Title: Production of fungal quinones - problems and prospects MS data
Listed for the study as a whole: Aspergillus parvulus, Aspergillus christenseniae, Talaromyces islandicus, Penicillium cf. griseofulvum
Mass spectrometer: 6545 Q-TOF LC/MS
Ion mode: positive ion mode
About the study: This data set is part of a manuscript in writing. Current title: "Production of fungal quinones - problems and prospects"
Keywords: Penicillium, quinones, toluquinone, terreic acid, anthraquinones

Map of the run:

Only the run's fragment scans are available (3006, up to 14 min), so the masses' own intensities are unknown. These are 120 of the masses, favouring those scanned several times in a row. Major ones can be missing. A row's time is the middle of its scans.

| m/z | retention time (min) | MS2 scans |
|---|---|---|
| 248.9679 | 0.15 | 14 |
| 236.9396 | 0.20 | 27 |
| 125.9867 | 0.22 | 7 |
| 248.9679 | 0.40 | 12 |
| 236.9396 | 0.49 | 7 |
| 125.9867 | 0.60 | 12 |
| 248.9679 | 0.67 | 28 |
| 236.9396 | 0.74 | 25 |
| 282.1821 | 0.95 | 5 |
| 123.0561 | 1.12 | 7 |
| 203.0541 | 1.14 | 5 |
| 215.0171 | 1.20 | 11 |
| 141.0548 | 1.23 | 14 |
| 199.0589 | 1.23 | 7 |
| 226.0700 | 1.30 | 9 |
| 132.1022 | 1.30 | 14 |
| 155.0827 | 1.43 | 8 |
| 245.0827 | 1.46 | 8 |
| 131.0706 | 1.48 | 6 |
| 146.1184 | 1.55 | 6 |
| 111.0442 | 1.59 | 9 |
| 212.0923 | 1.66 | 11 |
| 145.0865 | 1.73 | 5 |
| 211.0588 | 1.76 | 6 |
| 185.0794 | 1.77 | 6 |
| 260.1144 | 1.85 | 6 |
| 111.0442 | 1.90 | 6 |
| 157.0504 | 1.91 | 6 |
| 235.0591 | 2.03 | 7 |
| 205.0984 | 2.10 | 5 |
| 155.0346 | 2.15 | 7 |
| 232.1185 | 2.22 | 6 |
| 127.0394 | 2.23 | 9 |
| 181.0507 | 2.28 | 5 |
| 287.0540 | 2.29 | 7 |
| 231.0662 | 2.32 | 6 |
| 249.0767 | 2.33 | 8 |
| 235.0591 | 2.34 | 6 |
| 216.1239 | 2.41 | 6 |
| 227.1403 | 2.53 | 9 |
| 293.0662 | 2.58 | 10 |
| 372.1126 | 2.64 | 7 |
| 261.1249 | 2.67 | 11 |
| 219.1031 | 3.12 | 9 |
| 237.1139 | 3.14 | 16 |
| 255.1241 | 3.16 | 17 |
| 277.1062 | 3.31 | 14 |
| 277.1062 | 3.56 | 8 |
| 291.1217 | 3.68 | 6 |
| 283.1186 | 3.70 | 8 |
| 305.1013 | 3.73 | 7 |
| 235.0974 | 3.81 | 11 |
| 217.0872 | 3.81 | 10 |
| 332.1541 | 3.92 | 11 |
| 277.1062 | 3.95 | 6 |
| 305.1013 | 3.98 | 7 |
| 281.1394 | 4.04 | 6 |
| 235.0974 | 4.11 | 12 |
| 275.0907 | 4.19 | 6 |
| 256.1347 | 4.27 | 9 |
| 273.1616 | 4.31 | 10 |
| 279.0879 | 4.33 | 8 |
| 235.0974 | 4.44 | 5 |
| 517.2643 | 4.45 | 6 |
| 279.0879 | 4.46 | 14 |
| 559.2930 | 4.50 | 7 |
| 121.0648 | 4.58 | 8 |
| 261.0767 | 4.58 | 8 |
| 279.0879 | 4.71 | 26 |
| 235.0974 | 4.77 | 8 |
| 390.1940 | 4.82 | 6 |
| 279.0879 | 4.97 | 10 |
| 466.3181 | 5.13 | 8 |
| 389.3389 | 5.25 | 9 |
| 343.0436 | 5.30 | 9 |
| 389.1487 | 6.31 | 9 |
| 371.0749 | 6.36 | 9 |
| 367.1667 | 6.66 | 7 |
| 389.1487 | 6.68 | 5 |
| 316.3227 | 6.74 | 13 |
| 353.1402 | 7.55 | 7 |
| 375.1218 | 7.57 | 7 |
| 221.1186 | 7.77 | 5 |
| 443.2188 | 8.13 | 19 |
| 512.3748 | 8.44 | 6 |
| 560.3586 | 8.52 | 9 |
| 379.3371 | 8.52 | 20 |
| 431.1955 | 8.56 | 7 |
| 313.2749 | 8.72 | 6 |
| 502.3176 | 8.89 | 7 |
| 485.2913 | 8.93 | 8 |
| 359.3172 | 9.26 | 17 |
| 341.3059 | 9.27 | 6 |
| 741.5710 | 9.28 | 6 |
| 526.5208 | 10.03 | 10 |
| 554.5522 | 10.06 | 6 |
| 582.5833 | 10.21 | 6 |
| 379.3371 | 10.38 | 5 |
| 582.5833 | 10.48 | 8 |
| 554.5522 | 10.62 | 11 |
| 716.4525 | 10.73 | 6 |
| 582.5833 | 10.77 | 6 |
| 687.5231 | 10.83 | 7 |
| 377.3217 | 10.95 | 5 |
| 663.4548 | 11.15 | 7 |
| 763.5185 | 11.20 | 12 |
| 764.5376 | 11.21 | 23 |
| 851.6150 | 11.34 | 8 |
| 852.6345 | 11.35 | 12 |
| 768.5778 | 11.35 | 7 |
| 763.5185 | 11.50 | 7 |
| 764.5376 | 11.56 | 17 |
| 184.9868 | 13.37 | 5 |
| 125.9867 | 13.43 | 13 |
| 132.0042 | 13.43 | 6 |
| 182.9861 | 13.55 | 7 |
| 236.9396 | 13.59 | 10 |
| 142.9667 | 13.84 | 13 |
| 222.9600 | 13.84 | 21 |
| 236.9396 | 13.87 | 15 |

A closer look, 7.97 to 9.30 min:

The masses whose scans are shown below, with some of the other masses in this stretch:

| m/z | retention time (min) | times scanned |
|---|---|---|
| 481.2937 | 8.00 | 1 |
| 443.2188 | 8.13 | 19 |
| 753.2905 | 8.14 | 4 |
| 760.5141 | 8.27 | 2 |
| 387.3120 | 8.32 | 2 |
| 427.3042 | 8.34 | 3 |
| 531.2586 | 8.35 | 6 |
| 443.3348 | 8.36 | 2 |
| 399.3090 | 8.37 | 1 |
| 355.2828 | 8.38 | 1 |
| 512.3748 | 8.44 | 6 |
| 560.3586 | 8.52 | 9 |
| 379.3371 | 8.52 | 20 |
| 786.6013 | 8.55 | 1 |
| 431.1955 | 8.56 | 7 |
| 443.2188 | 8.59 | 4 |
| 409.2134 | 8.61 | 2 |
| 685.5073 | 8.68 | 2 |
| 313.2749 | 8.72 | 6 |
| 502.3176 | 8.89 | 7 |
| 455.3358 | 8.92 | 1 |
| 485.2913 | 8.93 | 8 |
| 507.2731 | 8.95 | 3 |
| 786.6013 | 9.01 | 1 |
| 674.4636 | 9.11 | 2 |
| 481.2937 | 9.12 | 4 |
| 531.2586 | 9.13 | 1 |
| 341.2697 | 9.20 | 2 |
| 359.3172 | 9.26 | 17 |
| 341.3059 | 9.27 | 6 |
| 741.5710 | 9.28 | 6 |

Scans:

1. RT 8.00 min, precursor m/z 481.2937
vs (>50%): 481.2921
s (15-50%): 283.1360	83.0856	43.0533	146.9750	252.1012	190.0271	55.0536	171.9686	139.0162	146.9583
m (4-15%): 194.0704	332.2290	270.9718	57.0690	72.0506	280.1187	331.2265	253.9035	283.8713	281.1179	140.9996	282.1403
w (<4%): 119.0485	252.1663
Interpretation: Fragments with one fitting formula: 83.0856 C6H11+, 57.0690 C4H9+, 55.0536 C4H7+, 43.0533 C3H7+. No formula scored well. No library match.

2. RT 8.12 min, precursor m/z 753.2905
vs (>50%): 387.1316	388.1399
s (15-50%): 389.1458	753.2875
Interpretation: Candidate ion formulas, none certain: C36H50O15P+, score 0.12. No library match.

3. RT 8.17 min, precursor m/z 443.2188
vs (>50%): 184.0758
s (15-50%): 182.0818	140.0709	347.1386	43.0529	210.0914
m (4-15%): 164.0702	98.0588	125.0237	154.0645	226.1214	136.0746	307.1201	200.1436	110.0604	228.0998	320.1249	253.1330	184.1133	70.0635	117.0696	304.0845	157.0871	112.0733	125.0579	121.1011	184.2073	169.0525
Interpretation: Fragments with one fitting formula: 140.0709 C7H10NO2+, 125.0237 C6H5O3+, 121.1011 C9H13+, 117.0696 C9H9+, 110.0604 C6H8NO+. No formula scored well. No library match.

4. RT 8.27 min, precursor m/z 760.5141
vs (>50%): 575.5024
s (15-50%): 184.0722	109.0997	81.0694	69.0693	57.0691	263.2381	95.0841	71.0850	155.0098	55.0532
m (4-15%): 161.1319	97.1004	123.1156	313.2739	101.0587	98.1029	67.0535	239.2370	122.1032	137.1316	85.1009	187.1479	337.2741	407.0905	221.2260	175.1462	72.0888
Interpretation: Assigned product ions: 575.5024 C37H67O4+, 109.0997 C8H13+, 81.0694 C6H9+. PS 34:2, C40H74NO10P, [M+H]+; phosphatidylserine by its class-specific fragments.

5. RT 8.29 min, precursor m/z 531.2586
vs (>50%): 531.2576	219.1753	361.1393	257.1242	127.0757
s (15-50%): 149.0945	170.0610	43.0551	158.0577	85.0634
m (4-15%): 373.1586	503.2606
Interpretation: Fragments with one fitting formula: 127.0757 C7H11O2+, 43.0551 C3H7+. No formula scored well. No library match.

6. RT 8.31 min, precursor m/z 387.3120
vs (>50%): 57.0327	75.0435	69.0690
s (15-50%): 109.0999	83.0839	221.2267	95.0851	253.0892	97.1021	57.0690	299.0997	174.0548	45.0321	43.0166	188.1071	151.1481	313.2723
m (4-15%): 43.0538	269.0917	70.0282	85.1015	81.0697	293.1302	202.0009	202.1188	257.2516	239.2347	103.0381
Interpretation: Fragments: 75.0435 C3H7O2+, 57.0327 C3H5O+. Ion formula probably C22H43O5+. Confidence 0.58.

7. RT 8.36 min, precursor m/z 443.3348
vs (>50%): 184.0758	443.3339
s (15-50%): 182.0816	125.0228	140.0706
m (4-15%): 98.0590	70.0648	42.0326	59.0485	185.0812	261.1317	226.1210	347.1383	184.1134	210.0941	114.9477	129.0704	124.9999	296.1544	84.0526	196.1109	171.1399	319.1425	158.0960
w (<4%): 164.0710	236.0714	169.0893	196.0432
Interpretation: Fragments with one fitting formula: 140.0706 C7H10NO2+, 129.0704 C10H9+, 70.0648 C4H8N+, 59.0485 C3H7O+, 42.0326 C2H4N+. No formula scored well. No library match.

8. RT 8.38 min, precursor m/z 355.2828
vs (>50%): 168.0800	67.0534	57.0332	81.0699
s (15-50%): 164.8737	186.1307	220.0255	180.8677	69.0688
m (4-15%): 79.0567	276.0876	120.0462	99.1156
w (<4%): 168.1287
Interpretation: Ion formula probably C21H39O4+. This scan alone may not settle the call. Confidence 0.72.

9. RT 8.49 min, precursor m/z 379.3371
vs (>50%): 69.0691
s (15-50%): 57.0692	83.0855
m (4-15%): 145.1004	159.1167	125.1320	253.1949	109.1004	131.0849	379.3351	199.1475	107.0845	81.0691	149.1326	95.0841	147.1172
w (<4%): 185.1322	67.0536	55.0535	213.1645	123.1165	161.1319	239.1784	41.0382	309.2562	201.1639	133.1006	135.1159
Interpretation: Peaks explained: 145.1004 C11H13+, 83.0855 C6H11+, 69.0691 C5H9+, 57.0692 C4H9+. Ion formula C28H43+; adduct and structure open. Confidence 1.00. Class: Steroids and steroid derivatives.
Structure candidates, most likely first:
- Ergosterol, CC(C)C(C)C=CC(C)C1CCC2C3=CC=C4CC(O)CCC4(C)C3CCC21C as [M+H-H2O]+: 0.26
- CC(C)C(C)C=CC(C)C1CCC2C3C(O)C=C4CC(O)CCC4(C)C3CCC12C as [M+H-2H2O]+: 0.08
- CC1=C(C=CC2=CCCC3(C)C2CCC3C(C)C=CC(C)C(C)C)CC(O)CC1 as [M+H-H2O]+: 0.04
- ergosta-7,22-diene-3beta,6beta-diol, CC(C)C(C)C=CC(C)C1CCC2C3=CC(O)C4CC(O)CCC4(C)C3CCC21C as [M+H-2H2O]+: 0.03
- not listed: 0.59

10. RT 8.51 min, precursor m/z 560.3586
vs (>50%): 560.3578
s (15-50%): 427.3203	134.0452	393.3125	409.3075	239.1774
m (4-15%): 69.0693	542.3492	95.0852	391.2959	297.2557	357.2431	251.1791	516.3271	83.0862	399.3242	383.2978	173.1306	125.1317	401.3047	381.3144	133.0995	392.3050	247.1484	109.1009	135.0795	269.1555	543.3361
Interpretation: Fragments: 427.3203 C28H43O3+, 134.0452 C4H8NO4+. Ion formula probably C32H50NO7+. Confidence 0.55.

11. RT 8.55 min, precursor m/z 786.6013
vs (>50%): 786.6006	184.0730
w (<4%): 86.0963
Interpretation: phosphatidylcholine; PC 36:2; C44H84NO8P; [M+H]+. Only the total of carbons and double bonds is known.

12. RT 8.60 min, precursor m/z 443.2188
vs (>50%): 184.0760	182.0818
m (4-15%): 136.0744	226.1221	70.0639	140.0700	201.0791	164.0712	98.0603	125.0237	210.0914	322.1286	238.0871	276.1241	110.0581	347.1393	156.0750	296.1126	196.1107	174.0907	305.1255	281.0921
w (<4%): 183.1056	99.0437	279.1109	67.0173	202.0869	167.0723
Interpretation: Fragments with one fitting formula: 125.0237 C6H5O3+, 98.0603 C5H8NO+, 70.0639 C4H8N+. No formula scored well. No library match.

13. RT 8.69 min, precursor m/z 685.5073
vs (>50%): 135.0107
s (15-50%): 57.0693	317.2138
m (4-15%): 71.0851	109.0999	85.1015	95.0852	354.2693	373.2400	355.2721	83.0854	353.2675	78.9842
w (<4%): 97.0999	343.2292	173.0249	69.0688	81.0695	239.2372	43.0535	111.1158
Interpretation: Fragments with one fitting formula: 95.0852 C7H11+, 85.1015 C6H13+, 83.0854 C6H11+, 71.0851 C5H11+, 57.0693 C4H9+. No formula scored well. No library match.

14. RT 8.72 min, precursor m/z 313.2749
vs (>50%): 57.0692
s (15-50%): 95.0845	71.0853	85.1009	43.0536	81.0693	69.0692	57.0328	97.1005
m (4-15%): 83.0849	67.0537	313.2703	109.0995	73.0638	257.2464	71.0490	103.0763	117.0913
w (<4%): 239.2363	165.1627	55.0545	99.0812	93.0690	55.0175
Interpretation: Fragment formulas: 95.0845 C7H11+, 71.0853 C5H11+, 57.0692 C4H9+. Ion formula C19H37O3+; adduct and structure open. Confidence 1.00. Class: Glycerolipids.

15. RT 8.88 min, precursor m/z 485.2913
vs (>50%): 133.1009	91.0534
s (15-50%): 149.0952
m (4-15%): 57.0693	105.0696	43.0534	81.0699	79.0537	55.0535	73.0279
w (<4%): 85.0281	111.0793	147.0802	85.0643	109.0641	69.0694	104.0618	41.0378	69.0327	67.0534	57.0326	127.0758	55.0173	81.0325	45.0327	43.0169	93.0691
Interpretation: Fragment formulas: 149.0952 C10H13O+, 133.1009 C10H13+, 105.0696 C8H9+, 91.0534 C7H7+, 57.0693 C4H9+, 43.0534 C3H7+. Likely CCCc1ccc(C2OC(C(O)CO)C3OC(c4ccc(CCC)cc4)OC(CCC)C3O2)cc1 or a close isomer (C29H40O6, [M+H]+). Confidence 0.86.
Structure candidates for C29H40O6 [M+H]+, most likely first:
- CCCc1ccc(C2OC(C(O)CO)C3OC(c4ccc(CCC)cc4)OC(CCC)C3O2)cc1: 0.48
- CCCCC1OC(c2ccc(CCC)cc2)OC2C(C(O)CO)OC(c3ccc(CC)cc3)OC12 (in silico): 0.03
- not listed: 0.49

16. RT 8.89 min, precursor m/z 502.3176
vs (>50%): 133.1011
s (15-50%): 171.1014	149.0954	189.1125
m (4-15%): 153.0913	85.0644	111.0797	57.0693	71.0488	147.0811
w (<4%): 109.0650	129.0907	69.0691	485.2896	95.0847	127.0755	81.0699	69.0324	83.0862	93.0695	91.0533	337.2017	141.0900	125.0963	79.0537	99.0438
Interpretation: Comes out with scan 15, and together they fit one molecule, C29H40O6, as [M+H]+ there and [M+NH4]+ here. Peaks explained: 189.1125 C9H17O4+, 171.1014 C9H15O3+, 149.0954 C10H13O+, 133.1011 C10H13+. C29H40O6, [M+NH4]+: C(C)CC1OC(c2ccc(CCC)cc2)OC2C(C(O)CO)OC(c3ccc(CCC)cc3)OC12 or an isomer (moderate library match). Compound class: Benzene and substituted derivatives.

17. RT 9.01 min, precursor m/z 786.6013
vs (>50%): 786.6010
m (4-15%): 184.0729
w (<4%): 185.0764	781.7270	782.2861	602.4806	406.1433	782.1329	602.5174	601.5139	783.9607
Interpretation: Fragments: 601.5139 C39H69O4+, 184.0729 C5H15NO4P+. [M+H]+ of PC 36:2, C44H84NO8P (rule-based lipid annotation).

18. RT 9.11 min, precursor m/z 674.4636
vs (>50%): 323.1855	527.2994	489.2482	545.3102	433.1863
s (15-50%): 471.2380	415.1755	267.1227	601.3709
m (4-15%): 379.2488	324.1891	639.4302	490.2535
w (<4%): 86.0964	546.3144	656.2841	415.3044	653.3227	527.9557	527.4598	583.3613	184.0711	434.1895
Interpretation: Assigned product ions: 601.3709 C35H53O8+, 545.3102 C31H45O8+, 489.2482 C27H37O8+, 433.1863 C23H29O8+, 323.1855 C18H27O5+, 267.1227 C14H19O5+. Likely CC(C)(C)c1cc(CCC(=O)OCC(CO)(CO)COC(=O)CCc2cc(C(C)(C)C)c(O)c(C(C)(C)C)c2)cc(C(C)(C)C)c1O (C39H60O8, [M+NH4]+). Confidence 0.72. Class: Benzene and substituted derivatives.
Structure candidates for C39H60O8 [M+NH4]+, most likely first:
- CC(C)(C)c1cc(CCC(=O)OCC(CO)(CO)COC(=O)CCc2cc(C(C)(C)C)c(O)c(C(C)(C)C)c2)cc(C(C)(C)C)c1O: 0.72
- not listed: 0.28

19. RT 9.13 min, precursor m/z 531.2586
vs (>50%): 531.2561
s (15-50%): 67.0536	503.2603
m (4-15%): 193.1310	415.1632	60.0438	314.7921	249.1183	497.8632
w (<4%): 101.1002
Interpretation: Precursor loses CO to 503.2603. Fragments with one fitting formula: 67.0536 C5H7+, 60.0438 C2H6NO+. No formula scored well. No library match.

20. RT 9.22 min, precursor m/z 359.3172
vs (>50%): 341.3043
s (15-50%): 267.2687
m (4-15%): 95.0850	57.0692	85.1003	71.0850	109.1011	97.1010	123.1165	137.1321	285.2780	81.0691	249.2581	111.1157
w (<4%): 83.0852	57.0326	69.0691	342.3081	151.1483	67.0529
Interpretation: Level 3: C21H42O4 | [M+H]+ | MG 18:0 or isomer. Class: monoacylglycerol.

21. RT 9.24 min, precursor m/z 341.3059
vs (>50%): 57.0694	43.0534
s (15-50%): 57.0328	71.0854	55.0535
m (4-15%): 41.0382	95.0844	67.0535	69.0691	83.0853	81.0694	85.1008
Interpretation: Elutes with scan 20, and the two masses fit one molecule, C21H42O4, as [M+H]+ there and [M+H-H2O]+ here. That would make the ion C21H41O3+.

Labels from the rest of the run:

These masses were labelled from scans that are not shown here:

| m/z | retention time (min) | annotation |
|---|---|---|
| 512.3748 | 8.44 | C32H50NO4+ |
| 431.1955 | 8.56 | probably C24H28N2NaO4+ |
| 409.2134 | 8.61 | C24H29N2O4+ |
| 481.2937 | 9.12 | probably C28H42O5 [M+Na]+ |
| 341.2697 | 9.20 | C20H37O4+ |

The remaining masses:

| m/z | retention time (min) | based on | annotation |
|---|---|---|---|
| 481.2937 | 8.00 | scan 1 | unknown |
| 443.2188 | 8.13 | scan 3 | unknown |
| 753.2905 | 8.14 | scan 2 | unknown |
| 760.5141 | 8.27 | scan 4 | PS 34:2, C40H74NO10P [M+H]+ |
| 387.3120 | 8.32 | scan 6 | tentatively C22H43O5+ |
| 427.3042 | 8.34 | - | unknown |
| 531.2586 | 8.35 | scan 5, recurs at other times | unknown (perhaps background, or a peak's tail) |
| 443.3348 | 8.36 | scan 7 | unknown |
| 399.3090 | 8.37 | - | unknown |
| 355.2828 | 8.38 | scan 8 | tentatively C21H39O4+ |
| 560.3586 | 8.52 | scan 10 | tentatively C32H50NO7+ |
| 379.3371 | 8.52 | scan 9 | C28H43+ |
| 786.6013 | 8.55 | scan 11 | PC 36:2, C44H84NO8P [M+H]+ |
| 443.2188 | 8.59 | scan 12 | unknown |
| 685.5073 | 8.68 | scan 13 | unknown |
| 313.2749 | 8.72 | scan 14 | C19H37O3+ |
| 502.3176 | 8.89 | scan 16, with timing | probably [M+NH4]+ of the molecule that gives 485.2913 (C29H40O6) |
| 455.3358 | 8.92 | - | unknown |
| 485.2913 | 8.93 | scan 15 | likely CCCc1ccc(C2OC(C(O)CO)C3OC(c4ccc(CCC)cc4)OC(CCC)C3O2)cc1 or an isomer, C29H40O6 [M+H]+ |
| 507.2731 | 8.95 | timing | probably [M+Na]+ of the molecule that gives 485.2913 (C29H40O6) |
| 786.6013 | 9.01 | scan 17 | PC 36:2, C44H84NO8P [M+H]+ |
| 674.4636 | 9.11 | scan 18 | likely CC(C)(C)c1cc(CCC(=O)OCC(CO)(CO)COC(=O)CCc2cc(C(C)(C)C)c(O)c(C(C)(C)C)c2)cc(C(C)(C)C)c1O, C39H60O8 [M+NH4]+, usually a lab contaminant |
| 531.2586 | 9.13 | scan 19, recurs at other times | unknown (perhaps background, or a peak's tail) |
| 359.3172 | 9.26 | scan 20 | tentatively MG 18:0 or an isomer, C21H42O4 [M+H]+ |
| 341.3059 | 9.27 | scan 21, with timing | probably [M+H-H2O]+ of the molecule that gives 359.3172 (tentatively MG 18:0 or an isomer) |
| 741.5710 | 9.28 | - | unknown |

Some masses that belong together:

- At 8.93 min, 3 masses probably come from one molecule, likely CCCc1ccc(C2OC(C(O)CO)C3OC(c4ccc(CCC)cc4)OC(CCC)C3O2)cc1 or an isomer (C29H40O6): 485.2913 [M+H]+, 507.2731 [M+Na]+ and 502.3176 [M+NH4]+.
- At 9.26 min, 2 masses probably come from one molecule, tentatively MG 18:0 or an isomer (C21H42O4): 359.3172 [M+H]+ and 341.3059 [M+H-H2O]+.